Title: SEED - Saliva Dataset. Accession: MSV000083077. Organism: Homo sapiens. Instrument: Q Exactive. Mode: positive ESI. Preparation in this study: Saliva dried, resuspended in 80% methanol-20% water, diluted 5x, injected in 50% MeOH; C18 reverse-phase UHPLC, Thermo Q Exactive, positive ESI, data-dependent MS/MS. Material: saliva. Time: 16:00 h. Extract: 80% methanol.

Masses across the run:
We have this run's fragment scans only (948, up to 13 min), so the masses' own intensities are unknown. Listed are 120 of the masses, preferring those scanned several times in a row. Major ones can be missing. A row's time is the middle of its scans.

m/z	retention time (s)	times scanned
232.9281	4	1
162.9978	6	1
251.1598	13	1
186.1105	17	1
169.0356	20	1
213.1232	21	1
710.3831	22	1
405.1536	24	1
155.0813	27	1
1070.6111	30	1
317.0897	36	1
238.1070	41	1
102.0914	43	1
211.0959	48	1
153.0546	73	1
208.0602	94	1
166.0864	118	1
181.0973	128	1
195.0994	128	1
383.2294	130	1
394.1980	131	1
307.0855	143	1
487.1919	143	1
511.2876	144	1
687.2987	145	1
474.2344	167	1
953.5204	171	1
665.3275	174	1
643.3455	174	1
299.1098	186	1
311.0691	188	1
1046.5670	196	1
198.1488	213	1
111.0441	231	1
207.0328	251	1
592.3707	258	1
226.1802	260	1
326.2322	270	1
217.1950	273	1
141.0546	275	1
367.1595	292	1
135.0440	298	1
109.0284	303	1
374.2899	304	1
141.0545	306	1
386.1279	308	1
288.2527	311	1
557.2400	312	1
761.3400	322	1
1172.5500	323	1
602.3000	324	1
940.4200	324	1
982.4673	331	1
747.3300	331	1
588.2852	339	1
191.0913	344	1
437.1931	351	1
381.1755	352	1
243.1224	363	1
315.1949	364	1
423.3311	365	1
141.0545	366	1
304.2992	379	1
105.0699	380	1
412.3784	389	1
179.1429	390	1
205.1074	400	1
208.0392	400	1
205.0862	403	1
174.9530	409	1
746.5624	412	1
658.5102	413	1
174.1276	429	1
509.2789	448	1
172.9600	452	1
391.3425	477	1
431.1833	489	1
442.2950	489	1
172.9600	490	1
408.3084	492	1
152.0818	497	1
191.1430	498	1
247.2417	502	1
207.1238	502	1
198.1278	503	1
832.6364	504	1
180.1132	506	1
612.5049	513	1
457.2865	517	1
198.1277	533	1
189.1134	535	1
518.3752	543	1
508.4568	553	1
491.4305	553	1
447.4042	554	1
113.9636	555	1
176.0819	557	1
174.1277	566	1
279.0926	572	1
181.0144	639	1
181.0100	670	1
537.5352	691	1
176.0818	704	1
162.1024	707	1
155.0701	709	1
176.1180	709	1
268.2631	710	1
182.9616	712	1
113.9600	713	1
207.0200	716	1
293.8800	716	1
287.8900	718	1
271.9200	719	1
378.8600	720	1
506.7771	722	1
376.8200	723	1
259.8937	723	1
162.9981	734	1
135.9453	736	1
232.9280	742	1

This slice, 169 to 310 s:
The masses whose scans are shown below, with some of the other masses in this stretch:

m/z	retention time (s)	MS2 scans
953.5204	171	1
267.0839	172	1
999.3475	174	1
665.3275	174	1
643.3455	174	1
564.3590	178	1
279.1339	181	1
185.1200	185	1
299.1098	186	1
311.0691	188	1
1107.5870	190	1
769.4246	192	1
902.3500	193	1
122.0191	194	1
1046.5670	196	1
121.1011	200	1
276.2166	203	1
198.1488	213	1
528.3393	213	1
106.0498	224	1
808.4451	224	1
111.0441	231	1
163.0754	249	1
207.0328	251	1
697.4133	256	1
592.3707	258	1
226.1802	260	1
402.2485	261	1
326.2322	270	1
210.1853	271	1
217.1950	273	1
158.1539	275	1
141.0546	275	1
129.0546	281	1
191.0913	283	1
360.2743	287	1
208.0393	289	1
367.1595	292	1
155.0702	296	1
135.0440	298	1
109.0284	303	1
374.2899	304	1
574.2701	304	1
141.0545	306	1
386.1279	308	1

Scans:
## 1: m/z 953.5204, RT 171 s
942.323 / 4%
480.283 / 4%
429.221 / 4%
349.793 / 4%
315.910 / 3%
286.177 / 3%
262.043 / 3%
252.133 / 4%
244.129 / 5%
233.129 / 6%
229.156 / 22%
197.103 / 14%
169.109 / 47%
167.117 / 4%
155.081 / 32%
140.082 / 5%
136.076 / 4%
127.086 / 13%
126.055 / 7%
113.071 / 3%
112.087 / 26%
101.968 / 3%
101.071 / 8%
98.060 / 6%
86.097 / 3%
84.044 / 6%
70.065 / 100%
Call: Best ion formula, uncertain: C45H69N12O11+.
Peaks: 244.129: C10H18N3O4+ | 233.129: C13H17N2O2+ | 197.103: C8H13N4O2+ | 169.109: C7H13N4O+ | 155.081: C7H11N2O2+ | 140.082: C6H10N3O+ | 127.086: C6H11N2O+ | 126.055: C6H8NO2+ | 112.087: C5H10N3+ | 101.071: C4H9N2O+ | 98.060: C5H8NO+ | 84.044: C4H6NO+ | 70.065: C4H8N+

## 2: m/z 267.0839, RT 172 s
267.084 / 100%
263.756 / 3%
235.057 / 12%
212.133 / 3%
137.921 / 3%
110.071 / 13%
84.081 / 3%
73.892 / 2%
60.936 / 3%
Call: Ranked ion formulas (unconfirmed): C9H11N6O4+ 0.47. Losses from the precursor: CH4O to 235.057. Fragments with one fitting formula: 110.071 C5H8N3+, 84.081 C5H10N+.

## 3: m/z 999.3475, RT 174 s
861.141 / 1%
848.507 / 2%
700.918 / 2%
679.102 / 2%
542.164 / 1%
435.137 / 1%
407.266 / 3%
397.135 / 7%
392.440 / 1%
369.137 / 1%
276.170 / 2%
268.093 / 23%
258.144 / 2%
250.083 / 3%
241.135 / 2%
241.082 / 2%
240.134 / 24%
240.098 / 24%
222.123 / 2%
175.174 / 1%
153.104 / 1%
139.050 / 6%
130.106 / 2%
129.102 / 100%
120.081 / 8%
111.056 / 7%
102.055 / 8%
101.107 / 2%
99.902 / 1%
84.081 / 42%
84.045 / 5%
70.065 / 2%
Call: Fragments with one fitting formula: 139.050 C6H7N2O2+, 129.102 C6H13N2O+, 120.081 C8H10N+, 111.056 C5H7N2O+, 102.055 C4H8NO2+, 84.081 C5H10N+, 84.045 C4H6NO+.

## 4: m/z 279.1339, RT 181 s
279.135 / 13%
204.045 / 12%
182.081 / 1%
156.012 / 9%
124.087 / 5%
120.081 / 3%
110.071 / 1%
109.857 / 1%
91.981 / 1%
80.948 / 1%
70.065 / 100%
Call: Likely prolyltyrosine, O=C(O)C(Cc1ccc(O)cc1)NC(=O)C1CCCN1 or a close isomer (C14H18N2O4, [M+H]+).
Peaks: 279.135: C14H19N2O4+ (precursor) | 70.065: C4H8N+

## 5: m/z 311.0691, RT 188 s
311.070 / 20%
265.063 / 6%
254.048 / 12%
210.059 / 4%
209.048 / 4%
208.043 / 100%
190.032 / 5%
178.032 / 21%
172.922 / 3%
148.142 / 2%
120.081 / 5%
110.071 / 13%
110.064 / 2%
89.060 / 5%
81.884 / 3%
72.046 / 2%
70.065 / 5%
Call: Ranked ion formulas (unconfirmed): C13H15N2O5S+ 0.72. The first would be C13H14N2O5S as [M+H]+. Assuming C13H15N2O5S+: fragment formulas: 254.048 C11H12NO4S+, 208.043 C10H10NO2S+, 190.032 C10H8NOS+, 178.032 C9H8NOS+, 120.081 C8H10N+, 89.060 C4H9O2+, 70.065 C4H8N+.

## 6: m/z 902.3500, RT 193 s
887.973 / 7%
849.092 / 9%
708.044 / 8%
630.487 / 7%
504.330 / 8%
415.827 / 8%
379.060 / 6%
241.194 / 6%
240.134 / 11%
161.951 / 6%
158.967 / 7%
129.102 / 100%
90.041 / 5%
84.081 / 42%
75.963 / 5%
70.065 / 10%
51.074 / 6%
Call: Fragments with one fitting formula: 129.102 C6H13N2O+, 84.081 C5H10N+, 70.065 C4H8N+.

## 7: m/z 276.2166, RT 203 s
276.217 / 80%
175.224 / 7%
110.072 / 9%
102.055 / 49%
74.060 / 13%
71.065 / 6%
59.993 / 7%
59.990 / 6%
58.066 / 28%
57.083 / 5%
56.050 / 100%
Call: C14H30NO4+; most likely C14H29NO4 as [M+H]+. No structure assigned.
Peaks: 276.217: C14H30NO4+ (precursor) | 102.055: C4H8NO2+ | 74.060: C3H8NO+ | 58.066: C3H8N+ | 56.050: C3H6N+

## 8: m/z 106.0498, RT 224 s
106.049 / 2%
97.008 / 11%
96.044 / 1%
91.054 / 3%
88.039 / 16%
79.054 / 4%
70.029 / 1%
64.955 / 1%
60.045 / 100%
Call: [M+H]+ of C3H7NO3; best candidate, uncertain: SERINE, NC(CO)C(=O)O. Class: Carboxylic acids and derivatives.
Structure candidates for C3H7NO3 [M+H]+, most likely first: SERINE, NC(CO)C(=O)O (70%) | none of these (30%)
Peaks: 106.049: C3H8NO3+ (precursor) | 88.039: C3H6NO2+ | 60.045: C2H6NO+

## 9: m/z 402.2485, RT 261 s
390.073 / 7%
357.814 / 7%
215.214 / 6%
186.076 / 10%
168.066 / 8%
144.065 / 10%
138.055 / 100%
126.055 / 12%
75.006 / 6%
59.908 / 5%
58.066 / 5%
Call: C20H36NO7+; most likely C20H35NO7 as [M+H]+. No structure assigned.
Peaks: 186.076: C8H12NO4+ | 168.066: C8H10NO3+ | 144.065: C6H10NO3+ | 138.055: C7H8NO2+ | 126.055: C6H8NO2+

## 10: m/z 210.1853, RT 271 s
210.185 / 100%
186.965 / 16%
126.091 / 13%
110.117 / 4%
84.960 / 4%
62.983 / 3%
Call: Best ion formula, uncertain: C13H24NO+.

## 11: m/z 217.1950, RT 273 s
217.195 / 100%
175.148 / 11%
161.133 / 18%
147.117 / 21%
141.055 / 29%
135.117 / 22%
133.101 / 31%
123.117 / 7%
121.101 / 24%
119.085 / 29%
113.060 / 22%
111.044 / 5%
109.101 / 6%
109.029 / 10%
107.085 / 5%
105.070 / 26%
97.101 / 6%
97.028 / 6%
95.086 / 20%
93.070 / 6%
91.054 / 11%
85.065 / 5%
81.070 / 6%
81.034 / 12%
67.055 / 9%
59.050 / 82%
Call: Ion formula C16H25+; adduct and structure open.
Peaks: 217.195: C16H25+ (precursor) | 175.148: C13H19+ | 161.133: C12H17+ | 147.117: C11H15+ | 135.117: C10H15+ | 133.101: C10H13+ | 123.117: C9H15+ | 121.101: C9H13+ | 119.085: C9H11+ | 109.101: C8H13+ | 107.085: C8H11+ | 105.070: C8H9+ | 97.101: C7H13+ | 95.086: C7H11+ | 93.070: C7H9+ | 91.054: C7H7+ | 81.070: C6H9+ | 67.055: C5H7+

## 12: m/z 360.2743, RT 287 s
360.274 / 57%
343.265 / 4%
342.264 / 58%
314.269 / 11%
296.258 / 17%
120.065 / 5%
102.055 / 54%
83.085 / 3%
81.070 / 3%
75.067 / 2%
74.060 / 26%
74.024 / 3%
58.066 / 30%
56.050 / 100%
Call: C19H38NO5+; most likely C19H37NO5 as [M+H]+. No structure assigned. Class: Carboxylic acids and derivatives.
Peaks: 360.274: C19H38NO5+ (precursor) | 342.264: C19H36NO4+ | 314.269: C18H36NO3+ | 296.258: C18H34NO2+ | 120.065: C4H10NO3+ | 102.055: C4H8NO2+ | 74.060: C3H8NO+ | 58.066: C3H8N+ | 56.050: C3H6N+

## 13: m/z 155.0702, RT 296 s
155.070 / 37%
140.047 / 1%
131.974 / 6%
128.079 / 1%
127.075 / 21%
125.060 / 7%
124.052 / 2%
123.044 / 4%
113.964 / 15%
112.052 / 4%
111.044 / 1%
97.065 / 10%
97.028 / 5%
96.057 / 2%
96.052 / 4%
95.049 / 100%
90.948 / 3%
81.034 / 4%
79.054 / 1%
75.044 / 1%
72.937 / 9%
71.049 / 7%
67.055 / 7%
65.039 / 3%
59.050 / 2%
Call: Ion formula C8H11O3+; adduct and structure open.
Peaks: 155.070: C8H11O3+ (precursor) | 127.075: C7H11O2+ | 125.060: C7H9O2+ | 123.044: C7H7O2+ | 97.065: C6H9O+ | 97.028: C5H5O2+ | 95.049: C6H7O+ | 81.034: C5H5O+ | 71.049: C4H7O+ | 67.055: C5H7+

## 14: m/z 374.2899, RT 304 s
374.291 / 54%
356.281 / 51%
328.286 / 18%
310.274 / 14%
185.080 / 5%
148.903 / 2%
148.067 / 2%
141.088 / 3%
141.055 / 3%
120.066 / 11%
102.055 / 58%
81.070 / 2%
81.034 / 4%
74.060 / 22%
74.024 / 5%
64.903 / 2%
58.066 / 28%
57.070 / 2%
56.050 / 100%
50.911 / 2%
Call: C20H40NO5+; most likely C20H39NO5 as [M+H]+. No structure assigned. Class: Carboxylic acids and derivatives.
Peaks: 374.291: C20H40NO5+ (precursor) | 356.281: C20H38NO4+ | 310.274: C19H36NO2+ | 185.080: C9H13O4+ | 120.066: C4H10NO3+ | 102.055: C4H8NO2+ | 74.060: C3H8NO+ | 74.024: C2H4NO2+ | 58.066: C3H8N+ | 56.050: C3H6N+

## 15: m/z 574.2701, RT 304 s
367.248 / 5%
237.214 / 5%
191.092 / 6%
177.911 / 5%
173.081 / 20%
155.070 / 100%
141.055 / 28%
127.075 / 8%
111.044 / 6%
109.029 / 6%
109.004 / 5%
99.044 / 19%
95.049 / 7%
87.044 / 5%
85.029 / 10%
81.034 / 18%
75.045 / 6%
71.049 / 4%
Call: C23H44NO15+; most likely C23H40O15 as [M+NH4]+. No structure assigned.
Peaks: 367.248: C21H35O5+ | 191.092: C8H15O5+ | 173.081: C8H13O4+ | 155.070: C8H11O3+ | 141.055: C7H9O3+ | 127.075: C7H11O2+ | 111.044: C6H7O2+ | 109.029: C6H5O2+ | 99.044: C5H7O2+ | 95.049: C6H7O+ | 87.044: C4H7O2+ | 85.029: C4H5O2+ | 81.034: C5H5O+ | 75.045: C3H7O2+

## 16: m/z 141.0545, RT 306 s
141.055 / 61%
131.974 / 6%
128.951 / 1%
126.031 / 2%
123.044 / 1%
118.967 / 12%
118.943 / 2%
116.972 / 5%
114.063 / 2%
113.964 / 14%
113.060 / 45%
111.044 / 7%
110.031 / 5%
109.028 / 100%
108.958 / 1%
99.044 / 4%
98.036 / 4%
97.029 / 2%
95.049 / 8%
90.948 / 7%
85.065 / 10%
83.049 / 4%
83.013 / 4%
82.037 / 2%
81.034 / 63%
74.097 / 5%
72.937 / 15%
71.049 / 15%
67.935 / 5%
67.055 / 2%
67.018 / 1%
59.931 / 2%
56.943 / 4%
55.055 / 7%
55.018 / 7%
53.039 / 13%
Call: Ion formula C7H9O3+; adduct and structure open.
Peaks: 141.055: C7H9O3+ (precursor) | 113.060: C6H9O2+ | 111.044: C6H7O2+ | 109.028: C6H5O2+ | 95.049: C6H7O+ | 85.065: C5H9O+ | 83.013: C4H3O2+ | 81.034: C5H5O+ | 71.049: C4H7O+ | 55.055: C4H7+ | 55.018: C3H3O+ | 53.039: C4H5+

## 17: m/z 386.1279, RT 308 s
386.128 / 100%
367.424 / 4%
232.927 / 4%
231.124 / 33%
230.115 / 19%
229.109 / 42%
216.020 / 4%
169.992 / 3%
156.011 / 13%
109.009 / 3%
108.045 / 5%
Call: C18H20N5O3S+; most likely C18H19N5O3S as [M+H]+. No structure assigned.
Structure candidates for C18H19N5O3S [M+H]+, most likely first: Nc1ccc(S(=O)(=O)Nc2nc3ccccc3nc2N2CCOCC2)cc1 (11%) | none of these (89%)
Peaks: 386.128: C18H20N5O3S+ (precursor) | 231.124: C12H15N4O+ | 230.115: C12H14N4O+• | 229.109: C12H13N4O+ | 169.992: C6H4NO3S+ | 156.011: C6H6NO2S+ | 108.045: C6H6NO+

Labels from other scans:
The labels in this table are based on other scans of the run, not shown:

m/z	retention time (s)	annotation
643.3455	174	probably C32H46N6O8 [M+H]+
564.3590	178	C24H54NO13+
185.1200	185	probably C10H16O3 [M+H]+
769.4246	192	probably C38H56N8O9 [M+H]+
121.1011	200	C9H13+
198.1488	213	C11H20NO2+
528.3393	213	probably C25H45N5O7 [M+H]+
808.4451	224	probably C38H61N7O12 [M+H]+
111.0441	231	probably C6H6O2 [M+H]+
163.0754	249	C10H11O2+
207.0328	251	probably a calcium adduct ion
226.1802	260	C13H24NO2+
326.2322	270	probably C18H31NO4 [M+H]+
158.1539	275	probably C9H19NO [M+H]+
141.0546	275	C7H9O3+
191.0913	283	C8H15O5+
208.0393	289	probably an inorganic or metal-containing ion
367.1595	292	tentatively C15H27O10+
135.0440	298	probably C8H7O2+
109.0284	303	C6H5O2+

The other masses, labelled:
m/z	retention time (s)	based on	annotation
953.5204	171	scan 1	tentatively C45H69N12O11+
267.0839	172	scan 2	no label
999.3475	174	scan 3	no label
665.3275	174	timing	probably [M+Na]+ of the molecule that gives 643.3455 (C32H46N6O8)
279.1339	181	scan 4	likely prolyltyrosine or an isomer, C14H18N2O4 [M+H]+
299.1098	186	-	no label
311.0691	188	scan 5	no label
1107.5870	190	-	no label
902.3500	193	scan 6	no label
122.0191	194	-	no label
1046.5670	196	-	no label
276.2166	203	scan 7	probably C14H29NO4 [M+H]+
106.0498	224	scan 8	tentatively SERINE, C3H7NO3 [M+H]+
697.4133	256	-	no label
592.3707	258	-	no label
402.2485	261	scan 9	probably C20H35NO7 [M+H]+
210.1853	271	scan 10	tentatively C13H24NO+
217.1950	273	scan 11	C16H25+
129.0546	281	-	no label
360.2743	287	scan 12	probably C19H37NO5 [M+H]+
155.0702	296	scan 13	C8H11O3+
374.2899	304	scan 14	probably C20H39NO5 [M+H]+
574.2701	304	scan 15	probably C23H40O15 [M+NH4]+
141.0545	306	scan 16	C7H9O3+
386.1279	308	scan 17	probably C18H19N5O3S [M+H]+

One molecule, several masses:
- At 174 s, 2 masses probably come from one molecule, C32H46N6O8: 643.3455 [M+H]+ and 665.3275 [M+Na]+.